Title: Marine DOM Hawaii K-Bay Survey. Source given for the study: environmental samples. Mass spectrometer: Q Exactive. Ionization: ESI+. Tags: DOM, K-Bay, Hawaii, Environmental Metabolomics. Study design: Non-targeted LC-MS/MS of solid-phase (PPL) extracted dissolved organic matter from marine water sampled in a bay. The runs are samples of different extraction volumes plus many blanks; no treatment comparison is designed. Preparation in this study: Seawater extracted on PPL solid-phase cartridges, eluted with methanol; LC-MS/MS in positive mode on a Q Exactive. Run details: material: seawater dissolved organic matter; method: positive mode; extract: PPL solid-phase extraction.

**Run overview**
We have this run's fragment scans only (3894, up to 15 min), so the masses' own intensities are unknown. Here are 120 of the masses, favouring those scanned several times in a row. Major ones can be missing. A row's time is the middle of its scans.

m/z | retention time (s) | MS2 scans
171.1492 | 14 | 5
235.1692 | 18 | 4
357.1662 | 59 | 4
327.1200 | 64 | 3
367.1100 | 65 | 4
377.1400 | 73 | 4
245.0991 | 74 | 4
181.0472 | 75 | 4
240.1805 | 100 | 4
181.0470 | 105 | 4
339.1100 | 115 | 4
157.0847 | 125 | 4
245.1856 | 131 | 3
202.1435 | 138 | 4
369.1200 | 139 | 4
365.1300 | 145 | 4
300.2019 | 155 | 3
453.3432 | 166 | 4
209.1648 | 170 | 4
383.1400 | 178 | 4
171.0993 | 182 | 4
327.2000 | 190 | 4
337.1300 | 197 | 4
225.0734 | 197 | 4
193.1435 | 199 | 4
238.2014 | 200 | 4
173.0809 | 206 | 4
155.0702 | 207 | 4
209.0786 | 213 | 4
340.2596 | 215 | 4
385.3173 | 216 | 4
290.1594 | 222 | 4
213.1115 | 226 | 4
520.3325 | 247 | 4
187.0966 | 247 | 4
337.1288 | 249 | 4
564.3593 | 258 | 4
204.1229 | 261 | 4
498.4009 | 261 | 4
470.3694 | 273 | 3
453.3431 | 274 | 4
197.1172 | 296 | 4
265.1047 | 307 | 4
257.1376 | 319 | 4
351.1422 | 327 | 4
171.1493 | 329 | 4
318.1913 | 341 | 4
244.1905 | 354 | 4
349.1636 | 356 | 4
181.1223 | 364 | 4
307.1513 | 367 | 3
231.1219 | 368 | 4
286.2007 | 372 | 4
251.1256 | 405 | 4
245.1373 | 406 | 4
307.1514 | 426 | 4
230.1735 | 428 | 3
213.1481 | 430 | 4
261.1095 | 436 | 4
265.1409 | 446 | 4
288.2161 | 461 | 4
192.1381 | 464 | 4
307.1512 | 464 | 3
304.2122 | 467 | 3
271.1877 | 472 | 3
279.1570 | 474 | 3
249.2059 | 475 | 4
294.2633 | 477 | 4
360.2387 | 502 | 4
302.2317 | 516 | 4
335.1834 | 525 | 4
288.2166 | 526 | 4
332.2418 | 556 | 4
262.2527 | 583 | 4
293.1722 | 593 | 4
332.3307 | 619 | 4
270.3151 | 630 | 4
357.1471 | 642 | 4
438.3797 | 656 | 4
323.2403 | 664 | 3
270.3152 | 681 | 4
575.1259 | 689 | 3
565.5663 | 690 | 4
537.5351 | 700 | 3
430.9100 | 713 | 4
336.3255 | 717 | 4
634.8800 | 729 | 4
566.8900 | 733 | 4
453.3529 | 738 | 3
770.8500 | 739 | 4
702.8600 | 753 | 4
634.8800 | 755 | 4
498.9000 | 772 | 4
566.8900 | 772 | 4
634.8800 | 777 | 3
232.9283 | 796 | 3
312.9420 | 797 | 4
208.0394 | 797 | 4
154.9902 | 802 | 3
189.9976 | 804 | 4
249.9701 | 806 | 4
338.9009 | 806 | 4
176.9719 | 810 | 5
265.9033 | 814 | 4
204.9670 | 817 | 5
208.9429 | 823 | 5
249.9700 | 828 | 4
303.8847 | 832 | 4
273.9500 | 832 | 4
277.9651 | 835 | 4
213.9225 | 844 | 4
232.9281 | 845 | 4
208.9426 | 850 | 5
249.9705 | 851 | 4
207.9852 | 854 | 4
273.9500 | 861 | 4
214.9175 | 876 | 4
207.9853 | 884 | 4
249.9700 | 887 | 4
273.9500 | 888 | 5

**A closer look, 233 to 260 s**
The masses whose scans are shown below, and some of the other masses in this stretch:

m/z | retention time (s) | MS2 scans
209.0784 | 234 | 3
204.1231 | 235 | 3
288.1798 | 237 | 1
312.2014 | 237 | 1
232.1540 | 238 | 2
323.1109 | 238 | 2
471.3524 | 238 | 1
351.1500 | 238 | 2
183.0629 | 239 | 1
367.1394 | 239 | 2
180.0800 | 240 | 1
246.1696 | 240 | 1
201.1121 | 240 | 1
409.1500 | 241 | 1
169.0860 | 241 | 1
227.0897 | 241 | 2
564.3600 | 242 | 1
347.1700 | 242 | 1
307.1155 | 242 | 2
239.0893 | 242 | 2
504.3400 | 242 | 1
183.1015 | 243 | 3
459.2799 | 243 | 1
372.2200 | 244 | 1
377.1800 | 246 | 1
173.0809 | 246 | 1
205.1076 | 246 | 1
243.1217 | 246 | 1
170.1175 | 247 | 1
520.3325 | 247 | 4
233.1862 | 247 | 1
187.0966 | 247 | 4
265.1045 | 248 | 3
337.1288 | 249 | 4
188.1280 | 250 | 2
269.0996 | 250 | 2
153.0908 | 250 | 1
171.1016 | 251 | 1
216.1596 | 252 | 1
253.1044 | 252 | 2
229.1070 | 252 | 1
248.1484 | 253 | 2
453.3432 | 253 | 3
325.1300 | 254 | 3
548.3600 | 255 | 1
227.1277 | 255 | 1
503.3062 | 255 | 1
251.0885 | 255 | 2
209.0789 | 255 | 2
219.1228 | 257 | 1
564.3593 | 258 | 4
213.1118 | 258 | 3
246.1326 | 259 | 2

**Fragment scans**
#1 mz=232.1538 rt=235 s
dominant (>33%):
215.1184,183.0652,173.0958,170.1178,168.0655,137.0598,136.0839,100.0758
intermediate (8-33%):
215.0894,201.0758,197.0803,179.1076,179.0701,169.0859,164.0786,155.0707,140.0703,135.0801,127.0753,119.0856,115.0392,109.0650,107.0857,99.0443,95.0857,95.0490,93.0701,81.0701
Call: Ion formula probably C11H22NO4+. Estimated probability 0.54.
Peak assignments: 81.0701: C6H9+; 93.0701: C7H9+; 95.0490: C6H7O+; 95.0857: C7H11+; 99.0443: C5H7O2+; 100.0758: C5H10NO+; 107.0857: C8H11+; 109.0650: C7H9O+; 115.0392: C5H7O3+; 119.0856: C9H11+; 127.0753: C7H11O2+; 135.0801: C9H11O+; 137.0598: C8H9O2+; 155.0707: C8H11O3+; 169.0859: C9H13O3+; 170.1178: C9H16NO2+ (C2H6O2 lost); 179.1076: C11H15O2+ (2 H2O + NH3 lost)

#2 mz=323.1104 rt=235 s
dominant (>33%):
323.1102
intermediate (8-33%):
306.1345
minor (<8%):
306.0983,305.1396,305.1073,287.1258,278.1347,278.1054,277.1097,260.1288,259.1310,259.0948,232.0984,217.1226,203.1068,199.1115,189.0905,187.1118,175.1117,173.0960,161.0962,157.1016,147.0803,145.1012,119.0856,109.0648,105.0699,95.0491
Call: Precursor loses CH2O2 + H2O to 259.0948. Small ions: 157.1016 C12H13+, 145.1012 C11H13+, 119.0856 C9H11+, 105.0699 C8H9+.

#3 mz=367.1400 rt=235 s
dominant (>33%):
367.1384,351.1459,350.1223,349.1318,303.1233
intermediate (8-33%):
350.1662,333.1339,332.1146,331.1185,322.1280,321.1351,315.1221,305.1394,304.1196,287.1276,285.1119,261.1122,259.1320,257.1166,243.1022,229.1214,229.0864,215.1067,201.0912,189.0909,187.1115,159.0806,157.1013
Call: Likely metal adduct ion. Estimated probability 0.66.

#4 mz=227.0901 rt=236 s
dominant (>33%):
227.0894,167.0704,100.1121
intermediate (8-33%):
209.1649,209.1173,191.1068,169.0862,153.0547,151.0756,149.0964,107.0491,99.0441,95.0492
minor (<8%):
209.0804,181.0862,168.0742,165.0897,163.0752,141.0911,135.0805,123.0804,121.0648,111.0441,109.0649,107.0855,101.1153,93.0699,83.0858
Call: Small ions: 149.0964 C10H13O+.

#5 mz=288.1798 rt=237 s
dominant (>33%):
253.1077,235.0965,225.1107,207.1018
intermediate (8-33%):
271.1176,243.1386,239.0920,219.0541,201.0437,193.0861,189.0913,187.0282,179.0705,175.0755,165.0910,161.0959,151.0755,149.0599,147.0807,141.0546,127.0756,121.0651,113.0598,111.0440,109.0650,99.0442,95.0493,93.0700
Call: Small ions: 127.0756 C7H11O2+, 95.0493 C6H7O+, 93.0700 C7H9+.

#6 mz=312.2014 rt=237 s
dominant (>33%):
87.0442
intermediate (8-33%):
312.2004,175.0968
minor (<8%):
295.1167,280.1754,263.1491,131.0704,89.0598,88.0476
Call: Likely formula C13H26O7 ([M+NH4]+, ion C13H30NO7+). Estimated probability 0.97.
Peak assignments: 87.0442: C4H7O2+; 89.0598: C4H9O2+; 131.0704: C6H11O3+; 263.1491: C12H23O6+; 280.1754: C12H26NO6+ (CH4O lost); 312.2004: C13H30NO7+ (precursor)
Structure candidates for C13H26O7 [M+NH4]+, most likely first: COCCOCCOCCOCCOCCOC(C)=O (18%); 2-methoxy-1,4,7,10,13,16-hexaoxacyclooctadecane, COC1COCCOCCOCCOCCOCCO1 (7%); COCCOCCOCCOCCOCCOCC=O (3%); none of these (72%)

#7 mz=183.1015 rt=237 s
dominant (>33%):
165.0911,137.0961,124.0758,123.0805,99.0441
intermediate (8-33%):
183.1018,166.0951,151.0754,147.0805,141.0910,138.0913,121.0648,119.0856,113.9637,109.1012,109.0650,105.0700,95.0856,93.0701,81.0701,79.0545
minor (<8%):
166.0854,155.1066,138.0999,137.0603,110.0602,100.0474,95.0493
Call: The ion is C10H15O3+. Estimated probability 1.00.
Peak assignments: 79.0545: C6H7+; 81.0701: C6H9+; 93.0701: C7H9+ (C3H6O3 lost); 95.0493: C6H7O+ (C4H8O2 lost); 95.0856: C7H11+ (C3H4O3 lost); 99.0441: C5H7O2+ (C5H8O lost); 105.0700: C8H9+ (C2H6O3 lost); 109.0650: C7H9O+ (C3H6O2 lost); 109.1012: C8H13+ (C2H2O3 lost); 119.0856: C9H11+ (CH2O2 + H2O lost); 121.0648: C8H9O+ (C2H6O2 lost); 123.0805: C8H11O+ (C2H4O2 lost); 137.0603: C8H9O2+ (C2H6O lost); 137.0961: C9H13O+ (CH2O2 lost); 141.0910: C8H13O2+ (C2H2O lost); 147.0805: C10H11O+ (2 H2O lost); 151.0754: C9H11O2+ (CH4O lost); 155.1066: C9H15O2+ (CO lost); 165.0911: C10H13O2+ (H2O lost); 183.1018: C10H15O3+ (precursor)

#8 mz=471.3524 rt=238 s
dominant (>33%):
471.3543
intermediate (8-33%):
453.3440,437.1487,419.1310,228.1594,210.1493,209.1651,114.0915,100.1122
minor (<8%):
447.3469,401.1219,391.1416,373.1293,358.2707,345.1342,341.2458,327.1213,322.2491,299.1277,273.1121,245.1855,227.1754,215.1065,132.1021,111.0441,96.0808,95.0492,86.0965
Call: Likely formula C24H46N4O5 ([M+H]+, ion C24H47N4O5+). Estimated probability 0.83.
Peak assignments: 86.0965: C5H12N+; 95.0492: C6H7O+; 96.0808: C6H10N+; 100.1122: C6H14N+; 111.0441: C6H7O2+; 114.0915: C6H12NO+; 132.1021: C6H14NO2+; 209.1651: C12H21N2O+; 210.1493: C12H20NO2+; 215.1065: C14H15O2+; 227.1754: C12H23N2O2+; 228.1594: C12H22NO3+; 245.1855: C12H25N2O3+; 322.2491: C18H32N3O2+; 358.2707: C18H36N3O4+; 453.3440: C24H45N4O4+ (H2O lost); 471.3543: C24H47N4O5+ (precursor)

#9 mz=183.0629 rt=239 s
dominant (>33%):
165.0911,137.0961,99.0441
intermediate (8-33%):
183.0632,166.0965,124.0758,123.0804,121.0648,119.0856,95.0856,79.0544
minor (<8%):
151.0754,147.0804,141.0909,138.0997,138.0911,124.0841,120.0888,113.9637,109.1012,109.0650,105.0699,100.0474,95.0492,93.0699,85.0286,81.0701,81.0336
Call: Not annotated.

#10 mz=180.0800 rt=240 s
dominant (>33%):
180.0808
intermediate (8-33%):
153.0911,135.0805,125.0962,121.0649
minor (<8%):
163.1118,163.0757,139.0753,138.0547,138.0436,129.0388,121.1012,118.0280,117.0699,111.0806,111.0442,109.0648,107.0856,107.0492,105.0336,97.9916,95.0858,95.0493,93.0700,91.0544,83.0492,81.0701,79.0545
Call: Small ions: 117.0699 C9H9+, 107.0856 C8H11+, 91.0544 C7H7+, 79.0545 C6H7+.

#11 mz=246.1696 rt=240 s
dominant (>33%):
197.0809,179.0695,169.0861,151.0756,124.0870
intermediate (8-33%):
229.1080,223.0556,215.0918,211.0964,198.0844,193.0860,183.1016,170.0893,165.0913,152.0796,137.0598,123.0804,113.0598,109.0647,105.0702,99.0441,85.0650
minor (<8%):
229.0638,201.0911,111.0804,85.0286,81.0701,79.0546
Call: Ion formula probably C12H24NO4+.

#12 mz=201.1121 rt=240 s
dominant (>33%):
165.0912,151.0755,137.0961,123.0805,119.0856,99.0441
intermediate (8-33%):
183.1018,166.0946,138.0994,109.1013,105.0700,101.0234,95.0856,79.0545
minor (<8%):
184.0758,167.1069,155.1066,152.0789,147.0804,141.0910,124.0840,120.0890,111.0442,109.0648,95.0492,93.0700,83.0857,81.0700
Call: The ion is C10H17O4+. May be an in-source fragment. Estimated probability 1.00.
Peak assignments: 79.0545: C6H7+; 81.0700: C6H9+; 83.0857: C6H11+; 93.0700: C7H9+; 95.0492: C6H7O+; 95.0856: C7H11+; 99.0441: C5H7O2+; 101.0234: C4H5O3+; 105.0700: C8H9+; 109.0648: C7H9O+ (C3H8O3 lost); 109.1013: C8H13+ (C2H4O4 lost); 111.0442: C6H7O2+ (C4H10O2 lost); 119.0856: C9H11+; 123.0805: C8H11O+ (C2H6O3 lost); 137.0961: C9H13O+ (CH2O2 + H2O lost); 141.0910: C8H13O2+ (C2H4O2 lost); 147.0804: C10H11O+ (3 H2O lost); 151.0755: C9H11O2+; 155.1066: C9H15O2+ (CH2O2 lost); 165.0912: C10H13O2+ (2 H2O lost); 183.1018: C10H15O3+ (H2O lost)

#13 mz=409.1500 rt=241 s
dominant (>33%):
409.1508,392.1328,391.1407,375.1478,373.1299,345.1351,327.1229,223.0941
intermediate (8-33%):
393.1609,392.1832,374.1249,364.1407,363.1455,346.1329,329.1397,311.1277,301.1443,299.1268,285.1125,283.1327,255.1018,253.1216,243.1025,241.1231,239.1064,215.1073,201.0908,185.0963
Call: Likely formula C20H24O9 ([M+H]+, ion C20H25O9+). A better scan would help confirm this. Estimated probability 0.88.
Peak assignments: 185.0963: C13H13O+; 201.0908: C13H13O2+; 215.1073: C14H15O2+; 239.1064: C16H15O2+; 241.1231: C16H17O2+; 243.1025: C15H15O3+; 253.1216: C17H17O2+; 255.1018: C16H15O3+; 283.1327: C18H19O3+; 285.1125: C17H17O4+; 299.1268: C18H19O4+; 301.1443: C18H21O4+; 311.1277: C19H19O4+; 327.1229: C19H19O5+; 329.1397: C19H21O5+ (CH4O4 lost); 345.1351: C19H21O6+ (CH2O2 + H2O lost); 363.1455: C19H23O7+ (CH2O2 lost); 373.1299: C20H21O7+ (2 H2O lost); 391.1407: C20H23O8+ (H2O lost); 409.1508: C20H25O9+ (precursor)

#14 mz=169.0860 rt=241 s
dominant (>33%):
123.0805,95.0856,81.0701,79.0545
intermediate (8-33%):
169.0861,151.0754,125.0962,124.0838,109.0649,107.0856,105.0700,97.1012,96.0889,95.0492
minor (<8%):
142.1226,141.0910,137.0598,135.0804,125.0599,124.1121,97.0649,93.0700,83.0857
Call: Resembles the [M+H]+ spectrum of Terrein (CCCC1CC(=O)C(=O)C1=O, m/z 155.0703); the precursor differs by +CH2. Ion C9H13O3+, neutral C9H12O3. Likely change: one more CH2 (methylated form or homolog). The formula is firmer than the structure.
Peak assignments: 79.0545: C6H7+ (C3H6O3 lost); 81.0701: C6H9+ (C3H4O3 lost); 93.0700: C7H9+ (C2H4O3 lost); 95.0492: C6H7O+ (C3H6O2 lost); 95.0856: C7H11+ (C2H2O3 lost); 97.0649: C6H9O+ (C3H4O2 lost); 105.0700: C8H9+ (CH2O2 + H2O lost); 107.0856: C8H11+ (CH2O3 lost); 109.0649: C7H9O+ (C2H4O2 lost); 123.0805: C8H11O+ (CH2O2 lost); 125.0599: C7H9O2+ (C2H4O lost); 137.0598: C8H9O2+ (CH4O lost); 141.0910: C8H13O2+ (CO lost); 151.0754: C9H11O2+ (H2O lost); 169.0861: C9H13O3+ (precursor)

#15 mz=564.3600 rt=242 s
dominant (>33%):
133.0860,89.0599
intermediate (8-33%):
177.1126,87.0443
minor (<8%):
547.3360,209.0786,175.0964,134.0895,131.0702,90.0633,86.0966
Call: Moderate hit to dodecaethylene glycol, OCCOCCOCCOCCOCCOCCOCCOCCOCCOCCOCCOCCO; C24H50O13 as [M+NH4]+. The formula is firmer than the structure. Compound class: Organic oxygen compounds / Organooxygen compounds.
Peak assignments: 87.0443: C4H7O2+; 89.0599: C4H9O2+; 131.0702: C6H11O3+; 133.0860: C6H13O3+; 175.0964: C8H15O4+; 177.1126: C8H17O4+; 547.3360: C24H51O13+ (NH3 lost)

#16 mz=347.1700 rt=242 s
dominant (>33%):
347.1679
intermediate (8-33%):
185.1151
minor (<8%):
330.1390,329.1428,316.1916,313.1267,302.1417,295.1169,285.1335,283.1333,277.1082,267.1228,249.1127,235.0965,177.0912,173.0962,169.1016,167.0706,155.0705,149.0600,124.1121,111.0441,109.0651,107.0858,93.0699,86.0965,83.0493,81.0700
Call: Small ions: 169.1016 C13H13+, 155.0705 C8H11O3+, 124.1121 C8H14N+, 109.0651 C7H9O+, 107.0858 C8H11+, 93.0699 C7H9+, 86.0965 C5H12N+, 81.0700 C6H9+.

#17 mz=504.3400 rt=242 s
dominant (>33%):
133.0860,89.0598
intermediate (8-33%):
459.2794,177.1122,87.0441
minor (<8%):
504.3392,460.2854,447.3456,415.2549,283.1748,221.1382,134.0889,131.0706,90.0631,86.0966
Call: [M+NH4]+ of C22H46O11; best candidate, uncertain: CCOCCOCCOCCOCCOCCOCCOCCOCCOCCOCCO. Estimated probability 0.63. Class: Organooxygen compounds.
Peak assignments: 87.0441: C4H7O2+; 89.0598: C4H9O2+; 131.0706: C6H11O3+; 133.0860: C6H13O3+; 177.1122: C8H17O4+; 221.1382: C10H21O5+; 459.2794: C20H43O11+ (C2H7N lost); 504.3392: C22H50NO11+ (precursor)
Structure candidates for C22H46O11 [M+NH4]+, most likely first: CCOCCOCCOCCOCCOCCOCCOCCOCCOCCOCCO (63%); OCCOCCOCCOCCOCCCCOCCOCCOCCOCCOCCO (3%); none of these (34%)

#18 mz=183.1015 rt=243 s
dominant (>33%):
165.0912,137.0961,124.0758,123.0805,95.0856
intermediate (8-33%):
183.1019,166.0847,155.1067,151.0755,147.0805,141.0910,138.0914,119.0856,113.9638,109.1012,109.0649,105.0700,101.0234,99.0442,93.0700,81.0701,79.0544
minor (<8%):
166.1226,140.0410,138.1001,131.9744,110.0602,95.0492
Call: The ion is C10H15O3+. Estimated probability 1.00.
Peak assignments: 79.0544: C6H7+; 81.0701: C6H9+; 93.0700: C7H9+ (C3H6O3 lost); 95.0492: C6H7O+ (C4H8O2 lost); 95.0856: C7H11+ (C3H4O3 lost); 99.0442: C5H7O2+ (C5H8O lost); 101.0234: C4H5O3+ (C6H10 lost); 105.0700: C8H9+ (C2H6O3 lost); 109.0649: C7H9O+ (C3H6O2 lost); 109.1012: C8H13+ (C2H2O3 lost); 119.0856: C9H11+ (CH2O2 + H2O lost); 123.0805: C8H11O+ (C2H4O2 lost); 137.0961: C9H13O+ (CH2O2 lost); 141.0910: C8H13O2+ (C2H2O lost); 147.0805: C10H11O+ (2 H2O lost); 151.0755: C9H11O2+ (CH4O lost); 155.1067: C9H15O2+ (CO lost); 165.0912: C10H13O2+ (H2O lost); 183.1019: C10H15O3+ (precursor)

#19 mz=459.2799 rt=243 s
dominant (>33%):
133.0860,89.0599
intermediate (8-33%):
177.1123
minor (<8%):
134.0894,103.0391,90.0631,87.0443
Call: [M+H]+ of C20H42O11, probably decaethylene glycol, OCCOCCOCCOCCOCCOCCOCCOCCOCCOCCO. Estimated probability 0.89. Class: Organooxygen compounds.
Peak assignments: 87.0443: C4H7O2+; 89.0599: C4H9O2+; 103.0391: C4H7O3+; 133.0860: C6H13O3+; 177.1123: C8H17O4+
Structure candidates for C20H42O11 [M+H]+, most likely first: decaethylene glycol, OCCOCCOCCOCCOCCOCCOCCOCCOCCOCCO (89%); none of these (11%)

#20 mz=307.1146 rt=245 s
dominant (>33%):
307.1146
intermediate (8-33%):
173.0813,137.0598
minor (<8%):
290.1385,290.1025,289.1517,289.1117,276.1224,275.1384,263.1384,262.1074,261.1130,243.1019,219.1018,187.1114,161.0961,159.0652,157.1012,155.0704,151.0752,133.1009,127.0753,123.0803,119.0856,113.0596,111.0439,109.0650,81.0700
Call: Ion formula probably C14H20NaO6+. Estimated probability 0.51.
Peak assignments: 81.0700: C6H9+; 109.0650: C7H9O+; 111.0439: C6H7O2+; 113.0596: C6H9O2+; 119.0856: C9H11+; 123.0803: C8H11O+; 127.0753: C7H11O2+; 133.1009: C10H13+; 137.0598: C8H9O2+; 151.0752: C9H11O2+; 155.0704: C8H11O3+; 157.1012: C12H13+; 159.0652: C7H11O4+; 161.0961: C11H13O+; 173.0813: C8H13O4+; 187.1114: C13H15O+; 219.1018: C13H15O3+; 307.1146: C14H20NaO6+ (precursor)

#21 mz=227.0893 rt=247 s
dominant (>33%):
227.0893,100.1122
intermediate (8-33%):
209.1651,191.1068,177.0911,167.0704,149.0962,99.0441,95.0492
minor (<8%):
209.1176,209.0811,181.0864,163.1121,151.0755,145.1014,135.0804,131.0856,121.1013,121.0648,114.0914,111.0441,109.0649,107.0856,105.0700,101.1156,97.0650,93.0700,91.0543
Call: The ion is C9H16NaO5+. Another ion of the same compound would help confirm this.

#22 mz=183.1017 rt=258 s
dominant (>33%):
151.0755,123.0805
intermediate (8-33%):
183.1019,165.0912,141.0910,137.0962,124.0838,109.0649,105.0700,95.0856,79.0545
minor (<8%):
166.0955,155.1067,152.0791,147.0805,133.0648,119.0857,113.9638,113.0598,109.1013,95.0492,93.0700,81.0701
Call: The ion is C10H15O3+. May be an in-source fragment. Estimated probability 0.98.
Peak assignments: 79.0545: C6H7+; 81.0701: C6H9+; 93.0700: C7H9+ (C3H6O3 lost); 95.0492: C6H7O+ (C4H8O2 lost); 95.0856: C7H11+ (C3H4O3 lost); 105.0700: C8H9+ (C2H6O3 lost); 109.0649: C7H9O+ (C3H6O2 lost); 119.0857: C9H11+ (CH2O2 + H2O lost); 123.0805: C8H11O+ (C2H4O2 lost); 133.0648: C9H9O+; 137.0962: C9H13O+ (CH2O2 lost); 141.0910: C8H13O2+ (C2H2O lost); 151.0755: C9H11O2+ (CH4O lost); 155.1067: C9H15O2+ (CO lost); 165.0912: C10H13O2+ (H2O lost); 183.1019: C10H15O3+ (precursor)

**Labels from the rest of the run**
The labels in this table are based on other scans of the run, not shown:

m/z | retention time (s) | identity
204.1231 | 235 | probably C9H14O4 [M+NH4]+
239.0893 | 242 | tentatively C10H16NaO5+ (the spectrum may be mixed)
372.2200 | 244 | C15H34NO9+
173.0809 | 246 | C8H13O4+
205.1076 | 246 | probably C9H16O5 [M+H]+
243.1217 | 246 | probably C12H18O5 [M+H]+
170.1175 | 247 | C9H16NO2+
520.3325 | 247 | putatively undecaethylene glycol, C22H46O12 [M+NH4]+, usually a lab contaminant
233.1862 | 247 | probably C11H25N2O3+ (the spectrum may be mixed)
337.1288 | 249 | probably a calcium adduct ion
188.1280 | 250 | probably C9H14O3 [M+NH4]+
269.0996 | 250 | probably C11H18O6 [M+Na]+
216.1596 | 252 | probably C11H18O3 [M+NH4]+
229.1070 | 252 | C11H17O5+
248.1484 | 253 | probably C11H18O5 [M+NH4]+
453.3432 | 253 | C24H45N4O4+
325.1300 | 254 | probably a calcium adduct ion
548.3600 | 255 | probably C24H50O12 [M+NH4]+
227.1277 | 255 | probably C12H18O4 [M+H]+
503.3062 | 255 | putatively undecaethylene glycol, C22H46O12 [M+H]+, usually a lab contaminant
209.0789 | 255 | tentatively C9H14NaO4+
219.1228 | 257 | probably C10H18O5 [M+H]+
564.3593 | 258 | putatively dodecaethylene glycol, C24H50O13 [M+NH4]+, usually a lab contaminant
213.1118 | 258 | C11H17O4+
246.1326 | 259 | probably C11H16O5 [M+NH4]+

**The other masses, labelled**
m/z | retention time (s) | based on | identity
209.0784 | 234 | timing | probably [M+Na]+ of the molecule that gives 204.1231 (C9H14O4)
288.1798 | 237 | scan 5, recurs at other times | unknown (perhaps background, or a peak's tail)
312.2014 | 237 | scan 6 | probably C13H26O7 [M+NH4]+
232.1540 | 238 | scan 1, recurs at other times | tentatively C11H22NO4+ (perhaps background, or a peak's tail)
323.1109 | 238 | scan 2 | unknown
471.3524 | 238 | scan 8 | probably C24H46N4O5 [M+H]+
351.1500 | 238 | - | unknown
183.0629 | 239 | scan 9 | unknown
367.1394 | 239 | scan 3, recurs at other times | probably a metal adduct ion (perhaps background, or a peak's tail)
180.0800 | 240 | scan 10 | unknown
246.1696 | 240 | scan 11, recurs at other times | tentatively C12H24NO4+ (perhaps background, or a peak's tail)
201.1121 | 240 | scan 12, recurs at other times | C10H17O4+ (perhaps background, or a peak's tail)
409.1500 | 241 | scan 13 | probably C20H24O9 [M+H]+
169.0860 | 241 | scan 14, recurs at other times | probably C9H12O3 [M+H]+ (perhaps background, or a peak's tail)
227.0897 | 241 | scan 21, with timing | probably [M+Na]+ of the molecule that gives 205.1076 (C9H16O5)
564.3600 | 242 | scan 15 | tentatively dodecaethylene glycol or an isomer, C24H50O13 [M+NH4]+, usually a lab contaminant
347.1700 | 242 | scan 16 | unknown
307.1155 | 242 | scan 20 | tentatively C14H20NaO6+
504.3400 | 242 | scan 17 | tentatively CCOCCOCCOCCOCCOCCOCCOCCOCCOCCOCCO, C22H46O11 [M+NH4]+, usually a lab contaminant
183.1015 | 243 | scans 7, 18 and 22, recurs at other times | C10H15O3+ (perhaps background, or a peak's tail)
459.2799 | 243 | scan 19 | likely decaethylene glycol, C20H42O11 [M+H]+, usually a lab contaminant
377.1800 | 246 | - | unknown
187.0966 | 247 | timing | probably [M+H-H2O]+ of the molecule that gives 205.1076 (C9H16O5)
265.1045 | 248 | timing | probably [M+Na]+ of the molecule that gives 243.1217 (C12H18O5)
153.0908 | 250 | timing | probably [M+H-H2O]+ of the molecule that gives 188.1280 (C9H14O3)
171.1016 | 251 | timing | probably [M+H]+ of the molecule that gives 188.1280 (C9H14O3)
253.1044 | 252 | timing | probably [M+Na]+ of the molecule that gives 248.1484 (C11H18O5)
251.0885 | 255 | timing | probably [M+Na]+ of the molecule that gives 246.1326 (C11H16O5)

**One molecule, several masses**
- At 235 s, 2 masses probably come from one molecule, C9H14O4: 204.1231 [M+NH4]+ and 209.0784 [M+Na]+.
- At 246 s, 3 masses probably come from one molecule, C9H16O5: 205.1076 [M+H]+, 227.0897 [M+Na]+ and 187.0966 [M+H-H2O]+.
- At 246 s, 2 masses probably come from one molecule, C12H18O5: 243.1217 [M+H]+ and 265.1045 [M+Na]+.
- At 250 s, 3 masses probably come from one molecule, C9H14O3: 188.1280 [M+NH4]+, 171.1016 [M+H]+ and 153.0908 [M+H-H2O]+.
- At 253 s, 2 masses probably come from one molecule, C11H18O5: 248.1484 [M+NH4]+ and 253.1044 [M+Na]+.
- At 259 s, 2 masses probably come from one molecule, C11H16O5: 246.1326 [M+NH4]+ and 251.0885 [M+Na]+.